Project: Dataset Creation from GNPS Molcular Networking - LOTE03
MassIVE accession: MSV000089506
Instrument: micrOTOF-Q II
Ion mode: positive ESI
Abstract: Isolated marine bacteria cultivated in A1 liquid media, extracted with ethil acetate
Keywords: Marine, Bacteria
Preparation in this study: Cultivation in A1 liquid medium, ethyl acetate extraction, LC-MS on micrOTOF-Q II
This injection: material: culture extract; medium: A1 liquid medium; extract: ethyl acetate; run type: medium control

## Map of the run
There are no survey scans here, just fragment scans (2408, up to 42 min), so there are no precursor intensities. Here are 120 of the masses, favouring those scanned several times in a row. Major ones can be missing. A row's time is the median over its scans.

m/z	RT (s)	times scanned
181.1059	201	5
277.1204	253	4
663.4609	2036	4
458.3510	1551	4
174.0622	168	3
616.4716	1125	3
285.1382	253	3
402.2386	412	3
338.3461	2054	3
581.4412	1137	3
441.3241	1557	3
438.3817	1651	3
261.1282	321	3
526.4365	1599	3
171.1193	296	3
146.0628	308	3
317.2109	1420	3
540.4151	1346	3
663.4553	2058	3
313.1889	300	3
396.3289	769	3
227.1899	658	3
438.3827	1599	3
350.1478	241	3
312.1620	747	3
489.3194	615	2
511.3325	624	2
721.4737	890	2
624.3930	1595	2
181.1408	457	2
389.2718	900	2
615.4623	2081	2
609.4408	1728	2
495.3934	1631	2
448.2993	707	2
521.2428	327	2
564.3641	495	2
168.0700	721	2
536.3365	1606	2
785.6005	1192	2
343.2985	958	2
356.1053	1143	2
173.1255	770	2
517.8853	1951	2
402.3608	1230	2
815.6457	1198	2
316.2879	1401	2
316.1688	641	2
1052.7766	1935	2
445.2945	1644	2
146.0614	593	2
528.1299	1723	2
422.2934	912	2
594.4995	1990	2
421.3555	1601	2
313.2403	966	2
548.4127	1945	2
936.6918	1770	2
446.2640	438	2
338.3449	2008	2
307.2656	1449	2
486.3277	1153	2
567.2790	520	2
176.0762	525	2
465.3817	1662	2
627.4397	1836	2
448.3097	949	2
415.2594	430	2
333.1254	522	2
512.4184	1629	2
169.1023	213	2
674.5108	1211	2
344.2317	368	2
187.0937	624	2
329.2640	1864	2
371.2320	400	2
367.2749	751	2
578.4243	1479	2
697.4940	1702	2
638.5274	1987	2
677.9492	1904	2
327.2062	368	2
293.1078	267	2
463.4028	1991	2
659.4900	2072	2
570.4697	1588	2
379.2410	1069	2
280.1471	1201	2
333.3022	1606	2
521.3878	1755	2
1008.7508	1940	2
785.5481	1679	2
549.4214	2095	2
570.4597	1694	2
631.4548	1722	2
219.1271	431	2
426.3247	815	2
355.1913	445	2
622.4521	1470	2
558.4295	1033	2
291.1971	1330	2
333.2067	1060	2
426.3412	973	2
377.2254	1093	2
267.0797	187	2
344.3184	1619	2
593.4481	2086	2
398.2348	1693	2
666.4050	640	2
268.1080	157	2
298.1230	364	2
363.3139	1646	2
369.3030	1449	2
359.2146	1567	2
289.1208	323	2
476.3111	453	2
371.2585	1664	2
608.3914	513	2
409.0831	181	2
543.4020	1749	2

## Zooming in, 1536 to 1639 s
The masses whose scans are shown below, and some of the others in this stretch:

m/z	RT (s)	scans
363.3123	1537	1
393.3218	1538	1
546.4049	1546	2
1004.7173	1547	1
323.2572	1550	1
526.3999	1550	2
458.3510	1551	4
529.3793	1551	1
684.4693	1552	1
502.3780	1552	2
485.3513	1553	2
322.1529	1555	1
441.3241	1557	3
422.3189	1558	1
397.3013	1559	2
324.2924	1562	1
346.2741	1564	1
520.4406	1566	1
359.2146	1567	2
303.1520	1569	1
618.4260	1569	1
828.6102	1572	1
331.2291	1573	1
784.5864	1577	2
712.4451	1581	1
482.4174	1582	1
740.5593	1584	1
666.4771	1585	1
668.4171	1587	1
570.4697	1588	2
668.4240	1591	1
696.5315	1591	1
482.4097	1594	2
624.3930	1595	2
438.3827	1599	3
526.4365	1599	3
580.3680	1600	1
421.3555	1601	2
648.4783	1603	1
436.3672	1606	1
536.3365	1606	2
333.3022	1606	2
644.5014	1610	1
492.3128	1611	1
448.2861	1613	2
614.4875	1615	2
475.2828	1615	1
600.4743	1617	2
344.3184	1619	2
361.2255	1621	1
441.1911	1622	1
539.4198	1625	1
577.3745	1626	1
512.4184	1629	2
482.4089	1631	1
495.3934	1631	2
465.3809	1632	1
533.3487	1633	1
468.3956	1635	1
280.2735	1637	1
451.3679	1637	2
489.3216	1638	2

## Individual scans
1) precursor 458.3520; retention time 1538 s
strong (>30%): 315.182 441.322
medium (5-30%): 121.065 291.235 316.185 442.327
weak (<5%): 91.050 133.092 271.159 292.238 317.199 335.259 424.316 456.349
Ion C25H48NO6+, likely [M+NH4]+ of C25H44O6; structure open.
Peak assignments: 441.322: C25H45O6+ loss of NH3; 315.182: C16H27O6+ loss of C9H21N; 121.065: C8H9O+
Structure candidates for C25H44O6 [M+NH4]+, most likely first: CCCCCCC(C)(C)c1ccc(OCCOCCOCCOCCOCCO)cc1 26%; CCCCCCCCCc1ccc(OCCOCCOCCOCCOCCO)cc1 11%; CCCCCC(C)(CC)c1ccc(OCCOCCOCCOCCOCCO)cc1 4%; other 59%

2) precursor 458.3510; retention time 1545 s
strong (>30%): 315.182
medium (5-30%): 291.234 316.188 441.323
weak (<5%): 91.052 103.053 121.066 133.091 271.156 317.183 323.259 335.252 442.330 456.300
Ion C25H48NO6+, likely [M+NH4]+ of C25H44O6; structure open.
Peak assignments: 441.323: C25H45O6+ loss of NH3; 315.182: C16H27O6+ loss of C9H21N
Structure candidates for C25H44O6 [M+NH4]+, most likely first: CCCCCCC(C)(C)c1ccc(OCCOCCOCCOCCOCCO)cc1 26%; CCCCCCCCCc1ccc(OCCOCCOCCOCCOCCO)cc1 11%; CCCCCC(C)(CC)c1ccc(OCCOCCOCCOCCOCCO)cc1 4%; other 59%

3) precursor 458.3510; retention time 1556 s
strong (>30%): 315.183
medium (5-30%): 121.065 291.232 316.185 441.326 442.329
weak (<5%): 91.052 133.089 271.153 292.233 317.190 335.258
Ion C25H48NO6+, likely [M+NH4]+ of C25H44O6; structure open.
Peak assignments: 315.183: C16H27O6+ loss of C9H21N; 121.065: C8H9O+
Structure candidates for C25H44O6 [M+NH4]+, most likely first: CCCCCCC(C)(C)c1ccc(OCCOCCOCCOCCOCCO)cc1 26%; CCCCCCCCCc1ccc(OCCOCCOCCOCCOCCO)cc1 11%; CCCCCC(C)(CC)c1ccc(OCCOCCOCCOCCOCCO)cc1 4%; other 59%

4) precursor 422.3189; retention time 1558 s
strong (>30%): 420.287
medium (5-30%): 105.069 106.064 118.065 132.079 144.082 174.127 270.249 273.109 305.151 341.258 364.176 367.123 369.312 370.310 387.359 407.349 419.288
Small ions: 144.082 C10H10N+, 118.065 C8H8N+.

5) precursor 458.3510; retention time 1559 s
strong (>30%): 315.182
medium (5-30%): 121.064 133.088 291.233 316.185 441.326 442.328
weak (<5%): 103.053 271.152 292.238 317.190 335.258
Ion C25H48NO6+, likely [M+NH4]+ of C25H44O6; structure open.
Peak assignments: 315.182: C16H27O6+ loss of C9H21N; 121.064: C8H9O+
Structure candidates for C25H44O6 [M+NH4]+, most likely first: CCCCCCC(C)(C)c1ccc(OCCOCCOCCOCCOCCO)cc1 26%; CCCCCCCCCc1ccc(OCCOCCOCCOCCOCCO)cc1 11%; CCCCCC(C)(CC)c1ccc(OCCOCCOCCOCCOCCO)cc1 4%; other 59%

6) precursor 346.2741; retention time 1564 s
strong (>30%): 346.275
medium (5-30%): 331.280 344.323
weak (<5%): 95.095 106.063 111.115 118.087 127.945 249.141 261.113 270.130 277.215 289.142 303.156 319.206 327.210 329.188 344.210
Ion formula C20H37NNaO2+; adduct and structure open. Another ion of the same compound would help confirm this.

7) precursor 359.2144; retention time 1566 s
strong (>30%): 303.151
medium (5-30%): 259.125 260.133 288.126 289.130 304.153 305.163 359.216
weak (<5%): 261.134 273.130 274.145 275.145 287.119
Ion formula C24H27N2O+; adduct and structure open.
Peak assignments: 359.216: C24H27N2O+ precursor; 305.163: C20H21N2O+ loss of C4H6; 303.151: C20H19N2O+ loss of C4H8; 288.126: C19H16N2O+•; 287.119: C19H15N2O+ loss of C5H12; 260.133: C18H16N2+•; 259.125: C18H15N2+ loss of C6H12O

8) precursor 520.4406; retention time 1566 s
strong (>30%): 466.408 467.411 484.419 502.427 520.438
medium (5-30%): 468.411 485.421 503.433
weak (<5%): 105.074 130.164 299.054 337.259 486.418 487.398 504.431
Ion formula C32H58NO4+; adduct and structure open. Class: Steroids and steroid derivatives.
Peak assignments: 520.438: C32H58NO4+ precursor; 502.427: C32H56NO3+ loss of H2O; 484.419: C32H54NO2+ loss of 2 H2O; 466.408: C32H52NO+ loss of 3 H2O

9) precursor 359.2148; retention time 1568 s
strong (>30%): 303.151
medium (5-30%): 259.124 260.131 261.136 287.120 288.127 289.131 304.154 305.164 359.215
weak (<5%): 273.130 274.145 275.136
Ion formula C24H27N2O+; adduct and structure open.
Peak assignments: 359.215: C24H27N2O+ precursor; 305.164: C20H21N2O+ loss of C4H6; 303.151: C20H19N2O+ loss of C4H8; 288.127: C19H16N2O+•; 287.120: C19H15N2O+ loss of C5H12; 260.131: C18H16N2+•; 259.124: C18H15N2+ loss of C6H12O

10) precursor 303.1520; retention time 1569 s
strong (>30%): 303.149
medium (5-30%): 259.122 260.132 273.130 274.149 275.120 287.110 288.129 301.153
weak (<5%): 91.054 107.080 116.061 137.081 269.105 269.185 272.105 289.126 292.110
Small ions: 91.054 C7H7+. Often a marker: 91.054 (benzyl or tropylium); isomers are possible. Tentative formulas, best first: C18H24O2P+ 0.21.

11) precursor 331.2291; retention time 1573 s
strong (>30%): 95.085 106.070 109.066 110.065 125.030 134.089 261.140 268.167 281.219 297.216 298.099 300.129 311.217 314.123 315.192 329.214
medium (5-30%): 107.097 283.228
Small ions: 109.066 C7H9O+, 95.085 C7H11+.

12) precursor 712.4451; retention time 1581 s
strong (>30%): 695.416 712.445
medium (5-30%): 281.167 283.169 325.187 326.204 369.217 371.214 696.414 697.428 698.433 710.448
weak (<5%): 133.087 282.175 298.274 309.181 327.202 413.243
Losses from the precursor: NH3 to 695.416. Tentative formulas, best first: C34H67NO12P+ 0.39.

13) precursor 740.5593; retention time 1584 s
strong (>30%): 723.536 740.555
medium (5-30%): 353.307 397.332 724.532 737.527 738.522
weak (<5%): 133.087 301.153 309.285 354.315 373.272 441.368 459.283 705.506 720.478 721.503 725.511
Tentative formulas, best first: C44H74N3O6+ 0.12.

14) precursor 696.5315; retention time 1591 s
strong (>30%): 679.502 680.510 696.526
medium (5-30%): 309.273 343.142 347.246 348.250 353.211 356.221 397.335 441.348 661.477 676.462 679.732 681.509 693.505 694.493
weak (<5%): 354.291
Losses from the precursor: NH3 to 679.502. Tentative formulas, best first: C38H76NNaO6P+ 0.11.

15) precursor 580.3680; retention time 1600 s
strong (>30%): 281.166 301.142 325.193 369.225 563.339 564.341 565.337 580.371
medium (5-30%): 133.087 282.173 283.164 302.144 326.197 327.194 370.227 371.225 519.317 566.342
Losses from the precursor: NH3 to 563.339. Tentative formulas, best first: C27H54N3O8S+ 0.10.

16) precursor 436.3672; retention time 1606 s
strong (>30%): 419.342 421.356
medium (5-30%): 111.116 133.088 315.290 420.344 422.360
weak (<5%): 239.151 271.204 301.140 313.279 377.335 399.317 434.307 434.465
Small ions: 111.116 C8H15+.

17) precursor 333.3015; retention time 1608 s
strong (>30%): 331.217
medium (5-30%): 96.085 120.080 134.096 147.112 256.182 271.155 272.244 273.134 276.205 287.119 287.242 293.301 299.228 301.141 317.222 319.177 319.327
No annotation.

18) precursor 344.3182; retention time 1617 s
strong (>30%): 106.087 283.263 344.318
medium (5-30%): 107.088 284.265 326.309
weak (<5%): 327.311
[M+H]+ of C20H41NO3; probably N,N-bis(2-hydroxyethyl)hexadecanamide, CCCCCCCCCCCCCCCC(=O)N(CCO)CCO or a near isomer. Class: Fatty Acyls.
Peak assignments: 344.318: C20H42NO3+ precursor; 283.263: C18H35O2+ loss of C2H7NO; 106.087: C4H12NO2+

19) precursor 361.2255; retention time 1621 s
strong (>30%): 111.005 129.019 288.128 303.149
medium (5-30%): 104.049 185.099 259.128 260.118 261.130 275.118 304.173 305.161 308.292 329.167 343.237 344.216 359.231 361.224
Tentatively Tributyl citrate, CCCCOC(=O)CC(O)(CC(=O)OCCCC)C(=O)OCCCC (C18H32O7, [M+H]+). Some main peaks are unassigned, so the spectrum may be mixed.

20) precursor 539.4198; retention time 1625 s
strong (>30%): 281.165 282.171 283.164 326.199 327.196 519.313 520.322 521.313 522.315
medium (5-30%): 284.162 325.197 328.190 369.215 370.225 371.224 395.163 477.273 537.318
Ion formula C28H59O9+; adduct and structure open. Another ion of the same compound would help confirm this. Some main peaks are unassigned, so the spectrum may be mixed.

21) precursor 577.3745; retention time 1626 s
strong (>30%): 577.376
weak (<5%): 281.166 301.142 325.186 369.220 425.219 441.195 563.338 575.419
Ion formula C28H58KO9+; adduct and structure open. Another ion of the same compound would help confirm this.

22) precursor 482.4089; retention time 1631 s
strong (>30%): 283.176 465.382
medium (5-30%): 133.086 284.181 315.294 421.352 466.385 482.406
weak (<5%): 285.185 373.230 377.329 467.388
Ion C25H56NO7+, likely [M+NH4]+ of C25H52O7; structure open. Class: Organooxygen compounds.
Peak assignments: 482.406: C25H56NO7+ precursor; 465.382: C25H53O7+ loss of NH3; 421.352: C23H49O6+ loss of C2H7NO; 283.176: C12H27O7+ loss of C13H29N

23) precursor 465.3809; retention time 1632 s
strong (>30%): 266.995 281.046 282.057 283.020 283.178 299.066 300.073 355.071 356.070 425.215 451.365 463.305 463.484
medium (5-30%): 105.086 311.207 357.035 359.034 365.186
Comes out with scan 22, and the two masses fit one molecule, C25H52O7, as [M+NH4]+ there and [M+H]+ here. The ion is then C25H53O7+.

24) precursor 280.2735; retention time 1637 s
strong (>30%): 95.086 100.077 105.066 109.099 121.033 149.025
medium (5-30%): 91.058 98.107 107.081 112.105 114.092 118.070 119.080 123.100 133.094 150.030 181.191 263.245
Losses from the precursor: NH3 to 263.245. Small ions: 95.086 C7H11+.

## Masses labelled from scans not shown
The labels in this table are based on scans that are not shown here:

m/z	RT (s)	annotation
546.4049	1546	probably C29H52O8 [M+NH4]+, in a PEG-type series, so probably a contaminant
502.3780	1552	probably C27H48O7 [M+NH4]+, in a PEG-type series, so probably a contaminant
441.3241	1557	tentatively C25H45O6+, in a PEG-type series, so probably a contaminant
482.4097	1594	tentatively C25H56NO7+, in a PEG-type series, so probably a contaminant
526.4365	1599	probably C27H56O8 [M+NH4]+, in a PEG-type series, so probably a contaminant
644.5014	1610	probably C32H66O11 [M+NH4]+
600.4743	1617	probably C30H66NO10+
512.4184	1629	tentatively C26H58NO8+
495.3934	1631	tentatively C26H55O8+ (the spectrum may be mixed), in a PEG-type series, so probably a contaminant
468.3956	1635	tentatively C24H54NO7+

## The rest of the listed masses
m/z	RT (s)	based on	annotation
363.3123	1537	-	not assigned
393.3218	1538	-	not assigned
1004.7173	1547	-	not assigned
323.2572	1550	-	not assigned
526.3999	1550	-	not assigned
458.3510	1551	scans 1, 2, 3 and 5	probably C25H44O6 [M+NH4]+, in a PEG-type series, so probably a contaminant
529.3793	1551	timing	probably [M+H]+ of the molecule that gives 546.4049 (C29H52O8), in a PEG-type series, so probably a contaminant
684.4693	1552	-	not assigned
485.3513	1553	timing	probably [M+H]+ of the molecule that gives 502.3780 (C27H48O7), in a PEG-type series, so probably a contaminant
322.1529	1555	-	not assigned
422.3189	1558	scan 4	not assigned
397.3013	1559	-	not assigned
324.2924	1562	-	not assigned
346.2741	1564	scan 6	probably C20H37NNaO2+
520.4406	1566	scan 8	C32H58NO4+
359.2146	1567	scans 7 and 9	C24H27N2O+
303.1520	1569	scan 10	not assigned
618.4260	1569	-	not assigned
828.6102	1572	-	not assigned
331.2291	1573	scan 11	not assigned
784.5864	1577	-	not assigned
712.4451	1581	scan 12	not assigned
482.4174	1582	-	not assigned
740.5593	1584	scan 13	not assigned
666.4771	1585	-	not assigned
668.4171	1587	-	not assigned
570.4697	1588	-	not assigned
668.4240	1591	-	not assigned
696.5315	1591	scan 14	not assigned
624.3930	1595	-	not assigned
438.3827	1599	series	probably a PEG-type polymer or detergent, one of a series 44.026 Da apart in neutral mass
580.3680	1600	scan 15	not assigned
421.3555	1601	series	probably a PEG-type polymer or detergent, one of a series 44.026 Da apart in neutral mass
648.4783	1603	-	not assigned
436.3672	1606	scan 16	not assigned
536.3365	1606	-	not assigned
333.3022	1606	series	probably a PEG-type polymer or detergent, one of a series 44.026 Da apart in neutral mass
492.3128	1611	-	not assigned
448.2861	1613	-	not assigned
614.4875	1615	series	probably a PEG-type polymer or detergent, one of a series 44.026 Da apart in neutral mass
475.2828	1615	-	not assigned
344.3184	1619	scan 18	likely N,N-bis(2-hydroxyethyl)hexadecanamide or an isomer, C20H41NO3 [M+H]+, usually a lab contaminant
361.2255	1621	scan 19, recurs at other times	tentatively Tributyl citrate, C18H32O7 [M+H]+ (the spectrum may be mixed), usually a lab contaminant (perhaps background, or a peak's tail)
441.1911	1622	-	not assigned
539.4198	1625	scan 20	probably C28H59O9+ (the spectrum may be mixed), in a PEG-type series, so probably a contaminant
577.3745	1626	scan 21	probably C28H58KO9+
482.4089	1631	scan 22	probably C25H52O7 [M+NH4]+, in a PEG-type series, so probably a contaminant
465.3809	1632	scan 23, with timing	probably [M+H]+ of the molecule that gives 482.4089 (C25H52O7), in a PEG-type series, so probably a contaminant
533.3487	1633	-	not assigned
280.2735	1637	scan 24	not assigned
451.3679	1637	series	probably a PEG-type polymer or detergent, one of a series 44.026 Da apart in neutral mass
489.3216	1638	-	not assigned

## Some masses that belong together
- At 1546 s, 2 masses probably come from one molecule, C29H52O8, in a PEG-type series, so probably a contaminant: 546.4049 [M+NH4]+ and 529.3793 [M+H]+.
- At 1552 s, 2 masses probably come from one molecule, C27H48O7, in a PEG-type series, so probably a contaminant: 502.3780 [M+NH4]+ and 485.3513 [M+H]+.
- At 1631 s, 2 masses probably come from one molecule, C25H52O7, in a PEG-type series, so probably a contaminant: 482.4089 [M+NH4]+ and 465.3809 [M+H]+.